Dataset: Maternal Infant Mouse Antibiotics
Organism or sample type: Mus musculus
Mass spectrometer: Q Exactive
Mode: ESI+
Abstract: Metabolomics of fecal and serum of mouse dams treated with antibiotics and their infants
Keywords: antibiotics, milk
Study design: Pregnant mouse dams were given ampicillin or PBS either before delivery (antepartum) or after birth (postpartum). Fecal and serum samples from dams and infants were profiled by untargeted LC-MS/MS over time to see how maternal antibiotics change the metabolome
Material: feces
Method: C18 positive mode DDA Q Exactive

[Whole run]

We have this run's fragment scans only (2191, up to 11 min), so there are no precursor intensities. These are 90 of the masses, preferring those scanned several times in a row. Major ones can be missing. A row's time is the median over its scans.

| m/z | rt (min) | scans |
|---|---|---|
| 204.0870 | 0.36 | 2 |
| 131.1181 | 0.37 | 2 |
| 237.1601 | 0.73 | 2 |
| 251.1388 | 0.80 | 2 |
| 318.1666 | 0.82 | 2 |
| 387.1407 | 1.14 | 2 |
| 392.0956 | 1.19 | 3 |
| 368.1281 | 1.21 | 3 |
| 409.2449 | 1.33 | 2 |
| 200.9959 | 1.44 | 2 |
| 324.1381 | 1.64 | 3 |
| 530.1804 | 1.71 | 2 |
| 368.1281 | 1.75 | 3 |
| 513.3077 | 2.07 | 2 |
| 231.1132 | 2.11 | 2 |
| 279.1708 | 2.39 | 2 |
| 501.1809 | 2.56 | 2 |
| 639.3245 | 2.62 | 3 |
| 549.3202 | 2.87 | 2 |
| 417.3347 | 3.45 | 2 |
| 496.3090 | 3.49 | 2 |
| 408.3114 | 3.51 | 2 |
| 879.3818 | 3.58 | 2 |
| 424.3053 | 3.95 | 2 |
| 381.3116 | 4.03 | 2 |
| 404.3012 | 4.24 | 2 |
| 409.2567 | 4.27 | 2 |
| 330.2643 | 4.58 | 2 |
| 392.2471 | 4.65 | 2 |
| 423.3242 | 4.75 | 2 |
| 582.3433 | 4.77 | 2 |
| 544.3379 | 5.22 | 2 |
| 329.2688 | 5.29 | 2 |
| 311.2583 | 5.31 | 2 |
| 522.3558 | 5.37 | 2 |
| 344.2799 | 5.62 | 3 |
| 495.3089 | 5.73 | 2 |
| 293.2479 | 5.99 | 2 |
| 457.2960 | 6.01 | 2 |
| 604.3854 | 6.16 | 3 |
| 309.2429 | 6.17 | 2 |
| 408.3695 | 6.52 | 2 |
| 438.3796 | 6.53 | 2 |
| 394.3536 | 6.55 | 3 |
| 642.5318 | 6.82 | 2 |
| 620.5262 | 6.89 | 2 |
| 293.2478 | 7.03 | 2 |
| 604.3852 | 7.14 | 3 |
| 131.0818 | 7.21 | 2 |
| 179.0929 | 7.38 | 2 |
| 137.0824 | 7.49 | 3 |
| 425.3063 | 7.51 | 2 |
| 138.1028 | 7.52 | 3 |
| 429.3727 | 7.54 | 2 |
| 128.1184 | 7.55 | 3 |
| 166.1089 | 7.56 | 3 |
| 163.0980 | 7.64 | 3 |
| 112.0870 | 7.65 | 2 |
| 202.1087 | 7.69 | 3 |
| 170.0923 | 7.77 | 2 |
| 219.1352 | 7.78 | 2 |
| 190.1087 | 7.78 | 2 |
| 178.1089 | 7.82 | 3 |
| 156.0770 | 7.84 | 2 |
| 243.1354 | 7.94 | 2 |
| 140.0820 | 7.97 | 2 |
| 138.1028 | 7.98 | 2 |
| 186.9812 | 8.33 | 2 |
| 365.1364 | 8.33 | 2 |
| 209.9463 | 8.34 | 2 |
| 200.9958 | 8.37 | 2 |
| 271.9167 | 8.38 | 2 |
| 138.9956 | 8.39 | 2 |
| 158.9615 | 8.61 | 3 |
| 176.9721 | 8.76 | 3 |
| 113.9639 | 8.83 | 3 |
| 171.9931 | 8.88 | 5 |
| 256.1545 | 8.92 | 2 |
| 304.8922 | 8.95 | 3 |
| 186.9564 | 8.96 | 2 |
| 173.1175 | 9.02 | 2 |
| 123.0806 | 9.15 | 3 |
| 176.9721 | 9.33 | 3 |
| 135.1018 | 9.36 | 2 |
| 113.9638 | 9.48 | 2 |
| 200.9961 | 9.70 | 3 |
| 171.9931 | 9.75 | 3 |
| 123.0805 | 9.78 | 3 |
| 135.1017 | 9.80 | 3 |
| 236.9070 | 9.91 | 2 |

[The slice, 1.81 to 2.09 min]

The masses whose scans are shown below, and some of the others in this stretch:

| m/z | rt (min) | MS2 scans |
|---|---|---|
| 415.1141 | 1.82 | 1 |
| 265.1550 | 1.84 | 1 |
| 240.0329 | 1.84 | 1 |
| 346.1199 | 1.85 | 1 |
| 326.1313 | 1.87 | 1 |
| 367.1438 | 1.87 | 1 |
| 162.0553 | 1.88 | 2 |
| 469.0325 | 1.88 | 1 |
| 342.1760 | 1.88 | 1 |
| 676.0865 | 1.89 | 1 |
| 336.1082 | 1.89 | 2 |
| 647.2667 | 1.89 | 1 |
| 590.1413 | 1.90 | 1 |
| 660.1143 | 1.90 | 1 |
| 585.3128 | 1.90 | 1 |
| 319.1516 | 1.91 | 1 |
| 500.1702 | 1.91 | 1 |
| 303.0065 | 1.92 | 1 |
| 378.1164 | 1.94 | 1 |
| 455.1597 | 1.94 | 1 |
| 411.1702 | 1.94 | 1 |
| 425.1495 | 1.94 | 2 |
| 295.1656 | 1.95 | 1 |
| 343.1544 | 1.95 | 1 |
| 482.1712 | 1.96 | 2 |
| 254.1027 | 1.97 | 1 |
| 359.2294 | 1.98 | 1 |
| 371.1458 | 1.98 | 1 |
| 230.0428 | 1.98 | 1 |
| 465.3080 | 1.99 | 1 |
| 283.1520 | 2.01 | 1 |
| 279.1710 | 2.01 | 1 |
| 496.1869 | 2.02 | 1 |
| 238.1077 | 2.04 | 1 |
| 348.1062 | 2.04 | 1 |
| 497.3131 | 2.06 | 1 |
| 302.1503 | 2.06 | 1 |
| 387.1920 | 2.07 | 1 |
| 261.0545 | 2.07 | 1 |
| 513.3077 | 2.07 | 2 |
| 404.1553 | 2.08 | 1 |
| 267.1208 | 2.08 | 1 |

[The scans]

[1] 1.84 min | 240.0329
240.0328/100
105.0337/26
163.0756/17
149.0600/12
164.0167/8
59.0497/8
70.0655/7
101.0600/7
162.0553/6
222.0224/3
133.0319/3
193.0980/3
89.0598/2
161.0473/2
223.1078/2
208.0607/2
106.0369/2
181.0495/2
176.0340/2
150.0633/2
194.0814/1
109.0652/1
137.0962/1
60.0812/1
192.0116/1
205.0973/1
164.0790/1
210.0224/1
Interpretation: Tentative composition C10H10NO4S+. The call may need more than this one scan. Estimated probability 0.60.
Structure candidates for C10H9NO4S [M+H]+, most likely first:
  4-hydroxy-3-methylsulfonyl-1H-quinolin-2-one, CS(=O)(=O)c1c(O)c2ccccc2[nH]c1=O 0.20
  other 0.80
Annotated peaks:
  m/z 105.0337 C7H5O+
  m/z 109.0652 C7H9O+
  m/z 149.0600 C9H9O2+ (CHNO2S lost)
  m/z 162.0553 C9H8NO2+ (CH2O2S lost)
  m/z 164.0167 C8H6NOS+ (C2H4O3 lost)
  m/z 176.0340 C9H6NO3+ (CH4OS lost)
  m/z 181.0495 C9H9O4+ (CHNS lost)
  m/z 192.0116 C9H6NO2S+ (CH4O2 lost)
  m/z 208.0607 C10H10NO4+ (S lost)
  m/z 210.0224 C9H8NO3S+ (CH2O lost)
  m/z 222.0224 C10H8NO3S+ (H2O lost)
  m/z 240.0328 precursor

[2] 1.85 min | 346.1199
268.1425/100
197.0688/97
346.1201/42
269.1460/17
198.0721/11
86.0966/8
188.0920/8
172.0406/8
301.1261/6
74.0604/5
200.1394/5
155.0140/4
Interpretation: [M+Na]+ of C15H21N3O3S; best candidate, uncertain: CC1(C)SC(CNC(=O)C(N)c2ccccc2)NC1C(=O)O. Estimated probability 0.65. Class: Carboxylic acids and derivatives. Another ion of the same compound would help confirm this.
Annotated peaks:
  m/z 74.0604 C3H8NO+
  m/z 86.0966 C5H12N+
  m/z 155.0140 C5H8NaO2S+
  m/z 197.0688 C10H10N2NaO+
  m/z 200.1394 C9H18N3O2+
  m/z 268.1425 C14H19N3NaO+ (CH2O2S lost)
  m/z 346.1201 precursor

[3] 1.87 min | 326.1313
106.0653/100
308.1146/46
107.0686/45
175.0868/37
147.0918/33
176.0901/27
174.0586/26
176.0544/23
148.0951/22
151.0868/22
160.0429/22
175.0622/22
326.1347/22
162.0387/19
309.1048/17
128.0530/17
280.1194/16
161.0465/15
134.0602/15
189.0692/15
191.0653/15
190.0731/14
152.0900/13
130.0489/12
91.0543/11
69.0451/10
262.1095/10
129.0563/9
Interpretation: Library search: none. No confident formula. Neutral losses: NH3 to 309.1048. By mass alone: 151.0868 C8H11N2O+, 147.0918 C9H11N2+, 106.0653 C7H8N+, 91.0543 C7H7+, 69.0451 C3H5N2+.

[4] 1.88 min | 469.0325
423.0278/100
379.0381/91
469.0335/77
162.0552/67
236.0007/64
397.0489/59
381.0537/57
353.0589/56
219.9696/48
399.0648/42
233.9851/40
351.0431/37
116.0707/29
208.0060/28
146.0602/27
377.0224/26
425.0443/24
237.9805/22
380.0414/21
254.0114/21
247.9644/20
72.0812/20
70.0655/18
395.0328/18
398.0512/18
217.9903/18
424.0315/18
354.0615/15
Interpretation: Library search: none. No confident formula. Neutral losses: CH2O2 to 423.0278, C2H2O3 to 395.0328. By mass alone: 116.0707 C5H10NO2+, 72.0812 C4H10N+, 70.0655 C4H8N+. Possible markers: 70.0655 (proline immonium).

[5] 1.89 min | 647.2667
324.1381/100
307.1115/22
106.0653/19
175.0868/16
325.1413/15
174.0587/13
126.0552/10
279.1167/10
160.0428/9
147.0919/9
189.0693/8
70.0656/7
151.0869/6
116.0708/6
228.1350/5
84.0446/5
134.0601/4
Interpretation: Appears at about the same time as scan 2, and the two masses fit one molecule, C15H21N3O3S, as [M+Na]+ there and [2M+H]+ here. The ion is then C30H43N6O6S2+.
Annotated peaks:
  m/z 70.0656 C4H8N+
  m/z 84.0446 C4H6NO+
  m/z 106.0653 C7H8N+
  m/z 116.0708 C5H10NO2+
  m/z 126.0552 C6H8NO2+
  m/z 134.0601 C8H8NO+
  m/z 147.0919 C9H11N2+
  m/z 151.0869 C8H11N2O+
  m/z 160.0428 C6H10NO2S+
  m/z 174.0587 C7H12NO2S+
  m/z 175.0868 C10H11N2O+
  m/z 228.1350 C10H18N3O3+

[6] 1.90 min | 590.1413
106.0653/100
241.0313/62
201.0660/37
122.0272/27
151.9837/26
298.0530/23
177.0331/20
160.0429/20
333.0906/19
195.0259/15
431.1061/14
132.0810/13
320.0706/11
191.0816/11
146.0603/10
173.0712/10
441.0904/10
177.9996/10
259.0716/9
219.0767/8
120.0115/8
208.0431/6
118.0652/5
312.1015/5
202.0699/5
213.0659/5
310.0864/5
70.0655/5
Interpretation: Likely formula C22H31N5O8S3 ([M+H]+, ion C22H32N5O8S3+). Estimated probability 0.81.
Structure candidates for C22H31N5O8S3 [M+H]+, most likely first:
  CC1(C)SC(C(NC(=O)C(N)c2ccccc2)C(=O)NC(CSSCC(N)C(=O)O)C(=O)O)NC1C(=O)O (in silico) 0.21
  other 0.79
Annotated peaks:
  m/z 70.0655 C4H8N+
  m/z 106.0653 C7H8N+
  m/z 118.0652 C8H8N+
  m/z 120.0115 C3H6NO2S+
  m/z 122.0272 C3H8NO2S+
  m/z 132.0810 C9H10N+
  m/z 146.0603 C9H8NO+
  m/z 160.0429 C6H10NO2S+
  m/z 173.0712 C10H9N2O+
  m/z 191.0816 C10H11N2O2+
  m/z 208.0431 C10H10NO2S+
  m/z 219.0767 C11H11N2O3+
  m/z 431.1061 C16H23N4O6S2+
  m/z 441.0904 C17H21N4O6S2+

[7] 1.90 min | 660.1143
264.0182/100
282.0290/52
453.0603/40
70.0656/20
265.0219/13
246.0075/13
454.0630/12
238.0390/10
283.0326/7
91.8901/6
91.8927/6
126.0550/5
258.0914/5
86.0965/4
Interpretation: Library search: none. No confident formula. By mass alone: 126.0550 C6H8NO2+, 70.0656 C4H8N+. Possible markers: 70.0656 (proline immonium).

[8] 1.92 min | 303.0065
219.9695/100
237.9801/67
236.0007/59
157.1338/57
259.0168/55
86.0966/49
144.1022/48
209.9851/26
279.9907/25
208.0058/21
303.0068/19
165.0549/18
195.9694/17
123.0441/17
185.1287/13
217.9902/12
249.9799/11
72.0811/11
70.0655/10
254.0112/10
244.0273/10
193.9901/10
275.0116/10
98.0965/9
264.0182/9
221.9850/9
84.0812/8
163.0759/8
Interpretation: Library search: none. No confident formula. Neutral losses: CO2 to 259.0168. By mass alone: 98.0965 C6H12N+, 86.0966 C5H12N+, 84.0812 C5H10N+, 72.0811 C4H10N+, 70.0655 C4H8N+. Possible markers: 86.0966 (leucine or isoleucine immonium).

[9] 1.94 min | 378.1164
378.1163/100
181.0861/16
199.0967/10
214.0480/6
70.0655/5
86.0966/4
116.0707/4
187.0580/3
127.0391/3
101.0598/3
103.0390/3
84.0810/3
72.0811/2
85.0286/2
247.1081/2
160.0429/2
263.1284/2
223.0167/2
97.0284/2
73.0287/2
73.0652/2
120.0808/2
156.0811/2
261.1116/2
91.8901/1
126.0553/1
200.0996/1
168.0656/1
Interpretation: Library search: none. Formula candidates: C16H21NNaO8+, score 0.25. By mass alone: 168.0656 C8H10NO3+, 156.0811 C11H10N+, 127.0391 C6H7O3+, 126.0553 C6H8NO2+, 120.0808 C8H10N+, 116.0707 C5H10NO2+, 103.0390 C4H7O3+, 101.0598 C5H9O2+, 97.0284 C5H5O2+, 86.0966 C5H12N+, 85.0286 C4H5O2+, 84.0810 C5H10N+, 73.0652 C4H9O+, 73.0287 C3H5O2+, 72.0811 C4H10N+, 70.0655 C4H8N+. Possible markers: 86.0966 (leucine or isoleucine immonium), 84.0810 (lysine or pipecolate immonium), 70.0655 (proline immonium).

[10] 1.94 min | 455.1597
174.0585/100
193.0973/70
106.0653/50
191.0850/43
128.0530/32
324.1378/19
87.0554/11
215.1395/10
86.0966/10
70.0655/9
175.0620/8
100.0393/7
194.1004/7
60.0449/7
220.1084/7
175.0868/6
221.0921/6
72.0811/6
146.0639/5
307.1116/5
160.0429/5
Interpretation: Likely formula C19H26N4O7S ([M+H]+, ion C19H27N4O7S+). This scan alone may not settle the call. Estimated probability 0.81.
Structure candidates for C19H26N4O7S [M+H]+, most likely first:
  CC1(C)SC(C(NC(=O)C(N)c2ccccc2)C(=O)NC(CO)C(=O)O)NC1C(=O)O (in silico) 0.15
  other 0.85
Annotated peaks:
  m/z 60.0449 C2H6NO+
  m/z 70.0655 C4H8N+
  m/z 72.0811 C4H10N+
  m/z 86.0966 C5H12N+
  m/z 87.0554 C3H7N2O+
  m/z 100.0393 C4H6NO2+
  m/z 106.0653 C7H8N+
  m/z 128.0530 C6H10NS+
  m/z 146.0639 C6H12NOS+
  m/z 160.0429 C6H10NO2S+
  m/z 174.0585 C7H12NO2S+
  m/z 175.0868 C10H11N2O+
  m/z 193.0973 C10H13N2O2+
  m/z 215.1395 C10H19N2O3+
  m/z 220.1084 C11H14N3O2+
  m/z 221.0921 C11H13N2O3+
  m/z 307.1116 C15H19N2O3S+
  m/z 324.1378 C15H22N3O3S+

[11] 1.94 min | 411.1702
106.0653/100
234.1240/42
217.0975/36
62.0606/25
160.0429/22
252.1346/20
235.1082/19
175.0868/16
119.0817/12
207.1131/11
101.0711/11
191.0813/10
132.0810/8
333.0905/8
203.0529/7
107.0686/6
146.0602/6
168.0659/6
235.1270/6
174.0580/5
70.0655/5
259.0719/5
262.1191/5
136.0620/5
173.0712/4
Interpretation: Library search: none. Formula candidates: C18H27N4O5S+, score 0.44. By mass alone: 168.0659 C8H10NO3+, 132.0810 C9H10N+, 119.0817 C4H11N2O2+, 106.0653 C7H8N+, 101.0711 C4H9N2O+, 62.0606 C2H8NO+.

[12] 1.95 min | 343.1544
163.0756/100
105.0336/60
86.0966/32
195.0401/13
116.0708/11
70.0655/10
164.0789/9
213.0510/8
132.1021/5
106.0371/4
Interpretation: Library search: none. No confident formula. By mass alone: 132.1021 C6H14NO2+, 116.0708 C5H10NO2+, 86.0966 C5H12N+, 70.0655 C4H8N+. Possible markers: 86.0966 (leucine or isoleucine immonium).

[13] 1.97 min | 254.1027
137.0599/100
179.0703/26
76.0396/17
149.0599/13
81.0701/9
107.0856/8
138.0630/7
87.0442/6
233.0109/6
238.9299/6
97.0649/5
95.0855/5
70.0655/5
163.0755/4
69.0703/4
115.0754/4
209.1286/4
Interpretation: Likely formula C12H15NO5 ([M+H]+, ion C12H16NO5+). This scan alone may not settle the call. Estimated probability 0.88.
Annotated peaks:
  m/z 69.0703 C5H9+
  m/z 70.0655 C4H8N+
  m/z 76.0396 C2H6NO2+
  m/z 81.0701 C6H9+
  m/z 87.0442 C4H7O2+
  m/z 95.0855 C7H11+
  m/z 97.0649 C6H9O+
  m/z 107.0856 C8H11+
  m/z 115.0754 C6H11O2+
  m/z 137.0599 C8H9O2+
  m/z 149.0599 C9H9O2+
  m/z 163.0755 C10H11O2+ (C2H5NO3 lost)
  m/z 179.0703 C10H11O3+ (C2H5NO2 lost)

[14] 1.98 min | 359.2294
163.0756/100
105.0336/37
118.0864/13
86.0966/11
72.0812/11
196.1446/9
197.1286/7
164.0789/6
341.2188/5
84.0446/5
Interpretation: Tentatively Gln-Leu-Val, CC(C)CC(NC(=O)C(N)CCC(N)=O)C(=O)NC(C(=O)O)C(C)C or a related isomer (C16H30N4O5, [M+H]+). Estimated probability 0.50.
Annotated peaks:
  m/z 72.0812 C4H10N+
  m/z 84.0446 C4H6NO+
  m/z 86.0966 C5H12N+
  m/z 105.0336 C7H5O+
  m/z 118.0864 C5H12NO2+
  m/z 163.0756 C10H11O2+
  m/z 196.1446 C10H18N3O+
  m/z 197.1286 C10H17N2O2+
  m/z 341.2188 C16H29N4O4+ (H2O lost)

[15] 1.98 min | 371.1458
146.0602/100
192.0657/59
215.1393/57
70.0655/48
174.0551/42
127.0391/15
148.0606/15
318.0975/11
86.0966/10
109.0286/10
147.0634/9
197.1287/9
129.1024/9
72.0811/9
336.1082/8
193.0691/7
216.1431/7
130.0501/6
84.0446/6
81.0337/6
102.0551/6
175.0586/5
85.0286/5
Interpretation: Reads as metal adduct ion. Estimated probability 0.52.

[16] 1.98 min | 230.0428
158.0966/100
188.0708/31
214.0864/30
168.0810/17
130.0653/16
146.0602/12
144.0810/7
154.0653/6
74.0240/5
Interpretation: Composition C10H9NNaO4+; not identified further. Another ion of the same compound would help confirm this. Some main peaks are unassigned, so the spectrum may be mixed.

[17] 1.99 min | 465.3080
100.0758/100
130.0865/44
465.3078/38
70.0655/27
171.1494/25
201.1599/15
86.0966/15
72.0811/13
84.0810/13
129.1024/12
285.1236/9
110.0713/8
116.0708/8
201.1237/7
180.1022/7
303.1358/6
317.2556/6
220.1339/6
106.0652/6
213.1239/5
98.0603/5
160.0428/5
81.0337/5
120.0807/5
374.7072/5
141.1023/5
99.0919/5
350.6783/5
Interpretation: Likely formula C24H40N4O5 ([M+H]+, ion C24H41N4O5+). Estimated probability 0.72.
Structure candidates for C24H40N4O5 [M+H]+, most likely first:
  CC(=O)NCCCNCCCCN(CCCNC(=O)C(C)O)C(=O)CCc1ccc(O)cc1 (in silico) 0.11
  other 0.89
Annotated peaks:
  m/z 70.0655 C4H8N+
  m/z 72.0811 C4H10N+
  m/z 81.0337 C5H5O+
  m/z 84.0810 C5H10N+
  m/z 86.0966 C5H12N+
  m/z 98.0603 C5H8NO+
  m/z 99.0919 C5H11N2+
  m/z 100.0758 C5H10NO+
  m/z 106.0652 C7H8N+
  m/z 110.0713 C5H8N3+
  m/z 116.0708 C5H10NO2+
  m/z 120.0807 C8H10N+
  m/z 129.1024 C6H13N2O+
  m/z 130.0865 C6H12NO2+
  m/z 141.1023 C7H13N2O+
  m/z 171.1494 C9H19N2O+
  m/z 180.1022 C10H14NO2+
  m/z 201.1237 C9H17N2O3+
  m/z 201.1599 C10H21N2O2+
  m/z 213.1239 C10H17N2O3+
  m/z 220.1339 C13H18NO2+
  m/z 317.2556 C15H33N4O3+
  m/z 465.3078 precursor

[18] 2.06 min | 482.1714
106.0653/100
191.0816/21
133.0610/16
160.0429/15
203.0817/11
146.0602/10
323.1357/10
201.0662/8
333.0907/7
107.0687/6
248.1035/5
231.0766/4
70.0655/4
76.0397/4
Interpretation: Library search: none. No confident formula. By mass alone: 106.0653 C7H8N+.

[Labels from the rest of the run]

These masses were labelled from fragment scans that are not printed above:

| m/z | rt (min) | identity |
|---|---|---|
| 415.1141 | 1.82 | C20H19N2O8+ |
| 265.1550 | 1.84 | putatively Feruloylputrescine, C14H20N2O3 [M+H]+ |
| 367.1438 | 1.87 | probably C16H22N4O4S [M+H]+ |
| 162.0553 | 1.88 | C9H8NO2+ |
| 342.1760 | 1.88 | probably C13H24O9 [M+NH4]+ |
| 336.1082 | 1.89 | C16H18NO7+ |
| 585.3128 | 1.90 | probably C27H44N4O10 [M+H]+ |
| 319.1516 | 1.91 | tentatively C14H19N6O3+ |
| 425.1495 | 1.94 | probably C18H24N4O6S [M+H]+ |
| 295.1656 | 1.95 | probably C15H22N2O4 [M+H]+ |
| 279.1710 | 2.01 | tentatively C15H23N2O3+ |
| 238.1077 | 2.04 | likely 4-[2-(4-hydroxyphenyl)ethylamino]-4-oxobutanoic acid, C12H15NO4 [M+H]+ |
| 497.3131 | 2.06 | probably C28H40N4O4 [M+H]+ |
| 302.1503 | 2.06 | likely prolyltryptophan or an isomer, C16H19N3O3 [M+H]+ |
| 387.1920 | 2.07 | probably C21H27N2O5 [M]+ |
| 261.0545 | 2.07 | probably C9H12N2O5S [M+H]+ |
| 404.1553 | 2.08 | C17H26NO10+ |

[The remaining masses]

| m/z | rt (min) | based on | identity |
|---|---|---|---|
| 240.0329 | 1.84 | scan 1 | tentatively C10H10NO4S+ |
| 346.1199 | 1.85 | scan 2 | tentatively CC1(C)SC(CNC(=O)C(N)c2ccccc2)NC1C(=O)O, C15H21N3O3S [M+Na]+ |
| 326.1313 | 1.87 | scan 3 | unknown |
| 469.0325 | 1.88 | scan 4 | unknown |
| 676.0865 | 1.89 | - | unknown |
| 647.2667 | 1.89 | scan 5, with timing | probably [2M+H]+ of the molecule that gives 346.1199 (tentatively CC1(C)SC(CNC(=O)C(N)c2ccccc2)NC1C(=O)O) |
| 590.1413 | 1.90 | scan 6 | probably C22H31N5O8S3 [M+H]+ |
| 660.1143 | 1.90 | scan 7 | unknown |
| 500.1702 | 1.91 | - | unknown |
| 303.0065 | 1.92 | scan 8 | unknown |
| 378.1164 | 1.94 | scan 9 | unknown |
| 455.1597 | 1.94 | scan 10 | probably C19H26N4O7S [M+H]+ |
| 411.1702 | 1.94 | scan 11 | unknown |
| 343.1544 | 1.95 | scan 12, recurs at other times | unknown (perhaps background, or a peak's tail) |
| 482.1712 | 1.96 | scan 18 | unknown |
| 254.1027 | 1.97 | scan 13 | probably C12H15NO5 [M+H]+ |
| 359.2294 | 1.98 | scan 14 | tentatively Gln-Leu-Val or an isomer, C16H30N4O5 [M+H]+ |
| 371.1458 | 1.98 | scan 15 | probably a metal adduct ion |
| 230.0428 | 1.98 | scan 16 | probably C10H9NNaO4+ (the spectrum may be mixed) |
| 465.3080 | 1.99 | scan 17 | probably C24H40N4O5 [M+H]+ |
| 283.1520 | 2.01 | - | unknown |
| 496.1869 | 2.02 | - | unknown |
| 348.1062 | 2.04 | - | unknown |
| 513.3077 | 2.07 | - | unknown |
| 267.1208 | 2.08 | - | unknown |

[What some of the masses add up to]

- At 1.85 min, 2 masses probably come from one molecule, tentatively CC1(C)SC(CNC(=O)C(N)c2ccccc2)NC1C(=O)O (C15H21N3O3S): 346.1199 [M+Na]+ and 647.2667 [2M+H]+.